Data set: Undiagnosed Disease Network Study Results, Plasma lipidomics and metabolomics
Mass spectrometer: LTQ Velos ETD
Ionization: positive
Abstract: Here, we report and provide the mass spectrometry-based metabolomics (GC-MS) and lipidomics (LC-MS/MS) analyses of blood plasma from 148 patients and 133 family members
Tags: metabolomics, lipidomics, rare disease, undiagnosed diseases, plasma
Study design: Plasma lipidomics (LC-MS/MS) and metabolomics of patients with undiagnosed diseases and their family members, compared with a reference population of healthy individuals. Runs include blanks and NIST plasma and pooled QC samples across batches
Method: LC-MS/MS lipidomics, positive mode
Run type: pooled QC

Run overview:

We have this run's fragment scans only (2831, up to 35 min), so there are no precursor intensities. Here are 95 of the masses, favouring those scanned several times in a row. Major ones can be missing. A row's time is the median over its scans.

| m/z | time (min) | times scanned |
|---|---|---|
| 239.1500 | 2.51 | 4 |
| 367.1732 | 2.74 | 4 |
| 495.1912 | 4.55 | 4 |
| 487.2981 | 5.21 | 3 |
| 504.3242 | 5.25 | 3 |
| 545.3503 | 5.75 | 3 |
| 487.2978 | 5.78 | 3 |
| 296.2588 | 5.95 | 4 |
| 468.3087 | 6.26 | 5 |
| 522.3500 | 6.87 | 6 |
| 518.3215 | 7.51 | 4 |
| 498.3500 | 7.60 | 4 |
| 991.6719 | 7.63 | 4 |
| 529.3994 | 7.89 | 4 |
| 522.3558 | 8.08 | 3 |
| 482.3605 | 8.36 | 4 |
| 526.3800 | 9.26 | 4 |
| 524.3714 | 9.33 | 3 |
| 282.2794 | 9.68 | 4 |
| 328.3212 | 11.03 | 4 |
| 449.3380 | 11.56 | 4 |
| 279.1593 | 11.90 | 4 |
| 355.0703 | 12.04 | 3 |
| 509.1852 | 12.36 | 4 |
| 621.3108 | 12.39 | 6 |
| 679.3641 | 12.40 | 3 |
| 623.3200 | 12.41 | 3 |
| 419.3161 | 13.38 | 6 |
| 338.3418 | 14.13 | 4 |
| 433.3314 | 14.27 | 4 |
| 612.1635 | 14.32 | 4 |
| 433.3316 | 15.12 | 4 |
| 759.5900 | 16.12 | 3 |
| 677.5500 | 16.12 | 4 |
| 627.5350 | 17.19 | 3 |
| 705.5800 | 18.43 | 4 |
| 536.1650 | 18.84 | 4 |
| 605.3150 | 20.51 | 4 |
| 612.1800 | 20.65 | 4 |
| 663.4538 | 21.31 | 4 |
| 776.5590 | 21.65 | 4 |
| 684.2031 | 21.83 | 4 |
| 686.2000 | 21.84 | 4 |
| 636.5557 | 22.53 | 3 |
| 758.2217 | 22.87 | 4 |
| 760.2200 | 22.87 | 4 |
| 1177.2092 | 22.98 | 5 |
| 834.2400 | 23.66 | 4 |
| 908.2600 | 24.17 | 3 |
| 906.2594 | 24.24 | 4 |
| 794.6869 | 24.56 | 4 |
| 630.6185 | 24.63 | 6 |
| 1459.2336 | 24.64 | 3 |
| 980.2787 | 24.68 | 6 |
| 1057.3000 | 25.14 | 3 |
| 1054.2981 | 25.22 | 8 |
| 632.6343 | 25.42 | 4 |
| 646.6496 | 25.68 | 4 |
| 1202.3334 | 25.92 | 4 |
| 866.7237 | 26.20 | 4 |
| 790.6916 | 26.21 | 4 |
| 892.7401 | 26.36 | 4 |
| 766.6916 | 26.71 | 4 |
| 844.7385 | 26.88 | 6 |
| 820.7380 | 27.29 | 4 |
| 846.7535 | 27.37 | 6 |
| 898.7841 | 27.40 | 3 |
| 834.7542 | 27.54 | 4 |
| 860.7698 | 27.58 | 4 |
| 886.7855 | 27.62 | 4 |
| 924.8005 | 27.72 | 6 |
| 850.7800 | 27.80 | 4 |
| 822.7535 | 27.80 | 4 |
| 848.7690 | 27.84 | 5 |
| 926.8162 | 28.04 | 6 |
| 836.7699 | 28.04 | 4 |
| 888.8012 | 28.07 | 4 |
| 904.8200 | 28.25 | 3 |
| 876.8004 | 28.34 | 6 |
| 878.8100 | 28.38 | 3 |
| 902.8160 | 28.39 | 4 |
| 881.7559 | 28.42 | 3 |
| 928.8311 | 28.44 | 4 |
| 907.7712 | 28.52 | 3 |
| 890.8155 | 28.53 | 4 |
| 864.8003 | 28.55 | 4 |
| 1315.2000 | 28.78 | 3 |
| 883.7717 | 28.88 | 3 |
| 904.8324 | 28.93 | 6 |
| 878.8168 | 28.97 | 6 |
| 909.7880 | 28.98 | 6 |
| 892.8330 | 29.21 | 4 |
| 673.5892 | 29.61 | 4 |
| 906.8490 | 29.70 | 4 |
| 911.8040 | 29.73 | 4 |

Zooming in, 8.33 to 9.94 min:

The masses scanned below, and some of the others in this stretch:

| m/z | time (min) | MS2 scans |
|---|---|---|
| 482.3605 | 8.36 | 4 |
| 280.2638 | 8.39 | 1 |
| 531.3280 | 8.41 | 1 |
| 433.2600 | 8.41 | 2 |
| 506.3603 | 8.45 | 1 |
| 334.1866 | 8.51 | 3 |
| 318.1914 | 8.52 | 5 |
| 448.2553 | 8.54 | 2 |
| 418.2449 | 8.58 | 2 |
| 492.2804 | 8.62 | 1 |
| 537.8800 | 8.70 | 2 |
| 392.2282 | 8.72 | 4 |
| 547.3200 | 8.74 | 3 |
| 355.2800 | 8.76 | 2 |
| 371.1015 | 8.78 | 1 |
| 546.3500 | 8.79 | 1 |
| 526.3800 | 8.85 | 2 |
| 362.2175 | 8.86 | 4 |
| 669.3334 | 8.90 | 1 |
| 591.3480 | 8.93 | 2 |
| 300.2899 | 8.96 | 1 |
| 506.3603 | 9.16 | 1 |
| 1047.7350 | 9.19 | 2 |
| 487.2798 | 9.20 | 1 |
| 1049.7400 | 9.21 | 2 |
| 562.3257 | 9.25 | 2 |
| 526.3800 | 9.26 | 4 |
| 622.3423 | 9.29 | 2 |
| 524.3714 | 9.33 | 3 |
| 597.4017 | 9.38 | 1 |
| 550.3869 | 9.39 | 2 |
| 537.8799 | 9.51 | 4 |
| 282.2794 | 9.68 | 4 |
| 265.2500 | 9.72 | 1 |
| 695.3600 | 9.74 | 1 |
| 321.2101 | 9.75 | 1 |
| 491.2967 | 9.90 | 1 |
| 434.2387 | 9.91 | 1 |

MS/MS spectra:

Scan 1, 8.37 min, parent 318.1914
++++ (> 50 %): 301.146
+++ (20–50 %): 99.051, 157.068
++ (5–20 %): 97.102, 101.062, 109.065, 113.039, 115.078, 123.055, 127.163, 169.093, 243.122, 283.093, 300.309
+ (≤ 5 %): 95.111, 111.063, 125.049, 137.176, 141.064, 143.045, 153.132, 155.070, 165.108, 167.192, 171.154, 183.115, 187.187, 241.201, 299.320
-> The ion is C15H28NO6+. This scan alone may not settle the call. Some main peaks are unassigned, so the spectrum may be mixed.

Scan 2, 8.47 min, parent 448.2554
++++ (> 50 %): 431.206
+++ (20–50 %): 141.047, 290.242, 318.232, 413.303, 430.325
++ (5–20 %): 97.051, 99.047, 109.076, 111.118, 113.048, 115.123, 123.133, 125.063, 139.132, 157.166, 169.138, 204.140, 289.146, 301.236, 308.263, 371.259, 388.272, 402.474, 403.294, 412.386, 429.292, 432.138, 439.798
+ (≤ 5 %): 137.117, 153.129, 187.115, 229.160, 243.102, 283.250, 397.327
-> Fragments with one fitting formula: 115.123 C6H15N2+, 109.076 C6H9N2+.

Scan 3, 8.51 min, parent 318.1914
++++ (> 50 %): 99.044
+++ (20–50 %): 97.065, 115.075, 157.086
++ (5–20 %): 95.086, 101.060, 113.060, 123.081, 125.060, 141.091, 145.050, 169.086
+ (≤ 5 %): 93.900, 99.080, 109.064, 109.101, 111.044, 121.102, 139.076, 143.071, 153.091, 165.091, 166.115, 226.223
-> C15H28NO6+; most likely C15H24O6 as [M+NH4]+. No structure assigned.
Candidates for C15H24O6 [M+NH4]+, with the chance of each:
  0.11 CC=COC1C(C2COC(C)(C)O2)OC2OC(C)(C)OC21
  0.89 not listed
Peak assignments:
  95.086 C7H11+
  97.065 C6H9O+
  99.044 C5H7O2+
  99.080 C6H11O+
  101.060 C5H9O2+
  109.064 C7H9O+
  109.101 C8H13+
  111.044 C6H7O2+
  113.060 C6H9O2+
  115.075 C6H11O2+
  123.081 C8H11O+ (loss of C7H17NO5)
  125.060 C7H9O2+ (loss of C8H19NO4)
  141.091 C8H13O2+ (loss of C7H15NO4)
  143.071 C7H11O3+ (loss of C8H17NO3)
  145.050 C6H9O4+ (loss of C9H19NO2)
  157.086 C8H13O3+ (loss of C7H15NO3)
  165.091 C10H13O2+
  169.086 C9H13O3+ (loss of C6H15NO3)

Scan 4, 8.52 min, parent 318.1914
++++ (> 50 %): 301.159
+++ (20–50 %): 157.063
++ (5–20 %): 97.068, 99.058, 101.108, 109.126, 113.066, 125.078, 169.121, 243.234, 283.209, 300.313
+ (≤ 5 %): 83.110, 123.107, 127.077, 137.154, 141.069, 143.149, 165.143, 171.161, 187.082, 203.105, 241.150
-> The ion is C15H28NO6+. This scan alone may not settle the call. Some main peaks are unassigned, so the spectrum may be mixed.

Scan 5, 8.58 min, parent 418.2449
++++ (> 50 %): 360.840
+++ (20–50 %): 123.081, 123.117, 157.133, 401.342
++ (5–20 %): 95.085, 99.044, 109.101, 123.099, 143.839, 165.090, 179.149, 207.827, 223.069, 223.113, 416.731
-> Ion formula probably C20H36NO8+. This scan alone may not settle the call. Some main peaks are unassigned, so the spectrum may be mixed.

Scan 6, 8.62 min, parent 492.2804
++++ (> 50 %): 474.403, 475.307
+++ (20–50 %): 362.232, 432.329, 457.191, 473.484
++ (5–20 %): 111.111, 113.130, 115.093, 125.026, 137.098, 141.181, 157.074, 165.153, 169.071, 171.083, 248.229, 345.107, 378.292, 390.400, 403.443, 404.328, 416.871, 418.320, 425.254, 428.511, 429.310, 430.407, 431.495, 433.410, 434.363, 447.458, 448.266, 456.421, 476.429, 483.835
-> The ion is C23H42NO10+. This scan alone may not settle the call.

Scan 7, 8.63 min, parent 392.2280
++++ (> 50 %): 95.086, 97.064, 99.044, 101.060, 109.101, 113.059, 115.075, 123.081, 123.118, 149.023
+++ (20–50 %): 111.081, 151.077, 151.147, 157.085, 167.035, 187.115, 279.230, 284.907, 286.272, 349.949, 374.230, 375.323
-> Tentative formulas, best first: C18H34NO8+, score 0.61. The first would be C18H30O8 as [M+NH4]+. If C18H34NO8+: fragment formulas: 157.085 C8H13O3+, 151.147 C11H19+, 149.023 C8H5O3+, 123.118 C9H15+, 123.081 C8H11O+, 115.075 C6H11O2+, 113.059 C6H9O2+, 111.081 C7H11O+, 109.101 C8H13+, 101.060 C5H9O2+, 99.044 C5H7O2+, 97.064 C6H9O+, 95.086 C7H11+.

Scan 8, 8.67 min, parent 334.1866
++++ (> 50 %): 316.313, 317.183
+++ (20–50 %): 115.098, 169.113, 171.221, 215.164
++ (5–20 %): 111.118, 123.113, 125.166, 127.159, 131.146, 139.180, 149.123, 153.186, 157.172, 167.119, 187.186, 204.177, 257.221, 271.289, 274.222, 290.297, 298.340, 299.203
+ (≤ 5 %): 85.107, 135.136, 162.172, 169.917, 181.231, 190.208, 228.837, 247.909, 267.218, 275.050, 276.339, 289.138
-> Ion formula probably C15H28NO7+. This scan alone may not settle the call.

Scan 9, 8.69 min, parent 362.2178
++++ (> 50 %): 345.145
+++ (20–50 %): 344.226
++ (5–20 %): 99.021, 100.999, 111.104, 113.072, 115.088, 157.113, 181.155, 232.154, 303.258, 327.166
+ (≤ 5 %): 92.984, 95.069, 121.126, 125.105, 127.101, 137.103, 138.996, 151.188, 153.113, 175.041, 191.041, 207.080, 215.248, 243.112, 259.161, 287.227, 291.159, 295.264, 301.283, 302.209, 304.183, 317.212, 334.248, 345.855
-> The ion is C17H32NO7+. This scan alone may not settle the call.

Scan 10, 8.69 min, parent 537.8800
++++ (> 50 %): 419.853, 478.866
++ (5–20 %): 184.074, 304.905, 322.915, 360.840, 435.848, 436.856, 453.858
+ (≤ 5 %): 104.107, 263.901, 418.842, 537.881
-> Reads as inorganic or metal-containing ion.

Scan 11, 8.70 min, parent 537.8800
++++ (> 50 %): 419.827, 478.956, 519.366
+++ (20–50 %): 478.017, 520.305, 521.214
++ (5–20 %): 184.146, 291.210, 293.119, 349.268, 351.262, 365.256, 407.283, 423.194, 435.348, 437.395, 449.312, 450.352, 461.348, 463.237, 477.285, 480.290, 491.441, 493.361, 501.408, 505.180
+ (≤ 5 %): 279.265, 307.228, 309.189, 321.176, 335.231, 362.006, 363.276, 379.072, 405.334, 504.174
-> Reads as inorganic or metal-containing ion. This scan alone may not settle the call.

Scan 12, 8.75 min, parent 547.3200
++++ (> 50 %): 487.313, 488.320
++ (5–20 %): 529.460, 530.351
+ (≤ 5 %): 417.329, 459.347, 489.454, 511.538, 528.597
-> Tentative formulas, best first: C30H47N2O5S+, score 0.32.

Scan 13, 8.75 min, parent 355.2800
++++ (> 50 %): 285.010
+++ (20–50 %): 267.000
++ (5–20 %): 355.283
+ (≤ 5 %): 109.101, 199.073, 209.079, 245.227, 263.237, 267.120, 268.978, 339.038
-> Reads as siloxane background ion.

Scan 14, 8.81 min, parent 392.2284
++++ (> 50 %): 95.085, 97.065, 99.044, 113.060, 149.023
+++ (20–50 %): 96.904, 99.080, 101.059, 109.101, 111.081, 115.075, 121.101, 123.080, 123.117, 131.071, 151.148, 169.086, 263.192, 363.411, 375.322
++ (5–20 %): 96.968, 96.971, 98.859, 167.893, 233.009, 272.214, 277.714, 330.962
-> Tentative formulas, best first: C18H34NO8+, score 0.66. If C18H34NO8+: peaks explained: 169.086 C9H13O3+, 151.148 C11H19+, 149.023 C8H5O3+, 131.071 C6H11O3+, 123.117 C9H15+, 123.080 C8H11O+, 121.101 C9H13+, 115.075 C6H11O2+, 113.060 C6H9O2+, 111.081 C7H11O+, 109.101 C8H13+, 101.059 C5H9O2+, 99.080 C6H11O+, 99.044 C5H7O2+, 97.065 C6H9O+, 95.085 C7H11+.

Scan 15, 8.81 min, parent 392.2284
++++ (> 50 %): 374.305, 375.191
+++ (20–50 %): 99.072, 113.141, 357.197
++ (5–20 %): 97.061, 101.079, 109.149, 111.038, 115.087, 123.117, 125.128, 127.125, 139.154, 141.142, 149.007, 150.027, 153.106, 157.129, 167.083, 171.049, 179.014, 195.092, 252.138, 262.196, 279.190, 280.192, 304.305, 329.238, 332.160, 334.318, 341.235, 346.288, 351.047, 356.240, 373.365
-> Fragments with one fitting formula: 123.117 C9H15+, 115.087 C5H11N2O+.

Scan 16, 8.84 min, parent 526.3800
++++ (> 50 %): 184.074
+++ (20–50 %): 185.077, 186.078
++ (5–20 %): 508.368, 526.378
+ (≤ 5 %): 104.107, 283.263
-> Ion formula probably C26H55NO7P+. Likely class: Glycerophospholipids. The selected precursor is its M+2 isotope peak.

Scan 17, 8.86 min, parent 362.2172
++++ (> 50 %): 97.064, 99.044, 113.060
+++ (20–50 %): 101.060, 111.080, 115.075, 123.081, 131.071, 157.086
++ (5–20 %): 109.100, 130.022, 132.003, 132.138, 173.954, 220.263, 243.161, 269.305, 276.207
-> C17H32NO7+; most likely C17H28O7 as [M+NH4]+. No structure assigned.
Peak assignments:
  97.064 C6H9O+
  99.044 C5H7O2+
  101.060 C5H9O2+
  111.080 C7H11O+
  113.060 C6H9O2+
  115.075 C6H11O2+
  123.081 C8H11O+
  131.071 C6H11O3+
  157.086 C8H13O3+
  243.161 C16H21NO+•

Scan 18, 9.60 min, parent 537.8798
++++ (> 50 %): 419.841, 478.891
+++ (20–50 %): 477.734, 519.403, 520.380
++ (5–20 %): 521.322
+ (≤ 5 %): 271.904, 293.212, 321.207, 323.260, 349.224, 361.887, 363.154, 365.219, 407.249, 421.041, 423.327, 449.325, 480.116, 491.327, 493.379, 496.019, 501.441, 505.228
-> Reads as inorganic or metal-containing ion. This scan alone may not settle the call.

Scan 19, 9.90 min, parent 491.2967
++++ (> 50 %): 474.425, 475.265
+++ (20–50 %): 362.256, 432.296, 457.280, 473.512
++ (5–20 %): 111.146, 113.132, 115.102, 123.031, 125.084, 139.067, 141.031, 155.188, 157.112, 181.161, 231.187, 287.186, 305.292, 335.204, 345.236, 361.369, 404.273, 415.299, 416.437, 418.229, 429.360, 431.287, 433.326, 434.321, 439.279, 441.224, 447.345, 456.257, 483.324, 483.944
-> Mass differences fit C5H7NO3 to 362.256. Fragments with one fitting formula: 113.132 C8H17+.

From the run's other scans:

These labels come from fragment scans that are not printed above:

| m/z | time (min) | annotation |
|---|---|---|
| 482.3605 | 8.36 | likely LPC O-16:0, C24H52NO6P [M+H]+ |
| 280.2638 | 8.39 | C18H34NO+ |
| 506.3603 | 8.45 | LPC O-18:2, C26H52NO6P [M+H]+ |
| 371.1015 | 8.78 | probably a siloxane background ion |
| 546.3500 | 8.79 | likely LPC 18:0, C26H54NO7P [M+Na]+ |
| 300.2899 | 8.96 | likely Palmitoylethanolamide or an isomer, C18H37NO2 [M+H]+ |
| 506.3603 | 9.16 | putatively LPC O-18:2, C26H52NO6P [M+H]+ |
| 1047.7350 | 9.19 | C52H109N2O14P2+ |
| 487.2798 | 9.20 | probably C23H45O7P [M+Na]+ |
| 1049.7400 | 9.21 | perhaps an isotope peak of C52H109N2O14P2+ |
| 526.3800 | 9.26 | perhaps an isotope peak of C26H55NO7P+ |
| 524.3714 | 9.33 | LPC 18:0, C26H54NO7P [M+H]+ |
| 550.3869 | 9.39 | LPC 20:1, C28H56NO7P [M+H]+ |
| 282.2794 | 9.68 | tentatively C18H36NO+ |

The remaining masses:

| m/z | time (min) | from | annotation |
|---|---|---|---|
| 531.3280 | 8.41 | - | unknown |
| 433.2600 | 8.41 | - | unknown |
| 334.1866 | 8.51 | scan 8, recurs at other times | tentatively C15H28NO7+ (perhaps background, or a peak's tail) |
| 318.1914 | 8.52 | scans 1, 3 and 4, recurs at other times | probably C15H24O6 [M+NH4]+ (perhaps background, or a peak's tail) |
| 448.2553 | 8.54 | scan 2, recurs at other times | unknown (perhaps background, or a peak's tail) |
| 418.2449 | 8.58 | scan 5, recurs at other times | tentatively C20H36NO8+ (the spectrum may be mixed) (perhaps background, or a peak's tail) |
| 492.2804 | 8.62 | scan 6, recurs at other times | probably C23H42NO10+ (perhaps background, or a peak's tail) |
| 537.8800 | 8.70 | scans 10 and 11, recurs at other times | probably an inorganic or metal-containing ion (perhaps background, or a peak's tail) |
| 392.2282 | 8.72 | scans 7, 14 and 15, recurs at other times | unknown (perhaps background, or a peak's tail) |
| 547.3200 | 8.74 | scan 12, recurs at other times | unknown (perhaps background, or a peak's tail) |
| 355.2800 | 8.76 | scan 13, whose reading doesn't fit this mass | unknown |
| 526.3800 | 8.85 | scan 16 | perhaps an isotope peak of C26H55NO7P+ |
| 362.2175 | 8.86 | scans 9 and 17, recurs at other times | probably C17H28O7 [M+NH4]+ (perhaps background, or a peak's tail) |
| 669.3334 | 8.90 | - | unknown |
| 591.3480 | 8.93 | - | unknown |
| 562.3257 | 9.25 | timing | probably [M+K]+ of the molecule that gives 524.3714 (LPC 18:0) |
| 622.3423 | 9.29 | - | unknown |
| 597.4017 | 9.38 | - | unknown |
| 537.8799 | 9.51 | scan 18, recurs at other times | probably an inorganic or metal-containing ion (perhaps background, or a peak's tail) |
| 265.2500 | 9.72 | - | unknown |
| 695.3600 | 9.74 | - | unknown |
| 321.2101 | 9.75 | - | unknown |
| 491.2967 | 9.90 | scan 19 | unknown |
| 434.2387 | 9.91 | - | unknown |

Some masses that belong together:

- At 9.33 min, 2 masses probably come from one molecule, LPC 18:0 (C26H54NO7P): 524.3714 [M+H]+ and 562.3257 [M+K]+.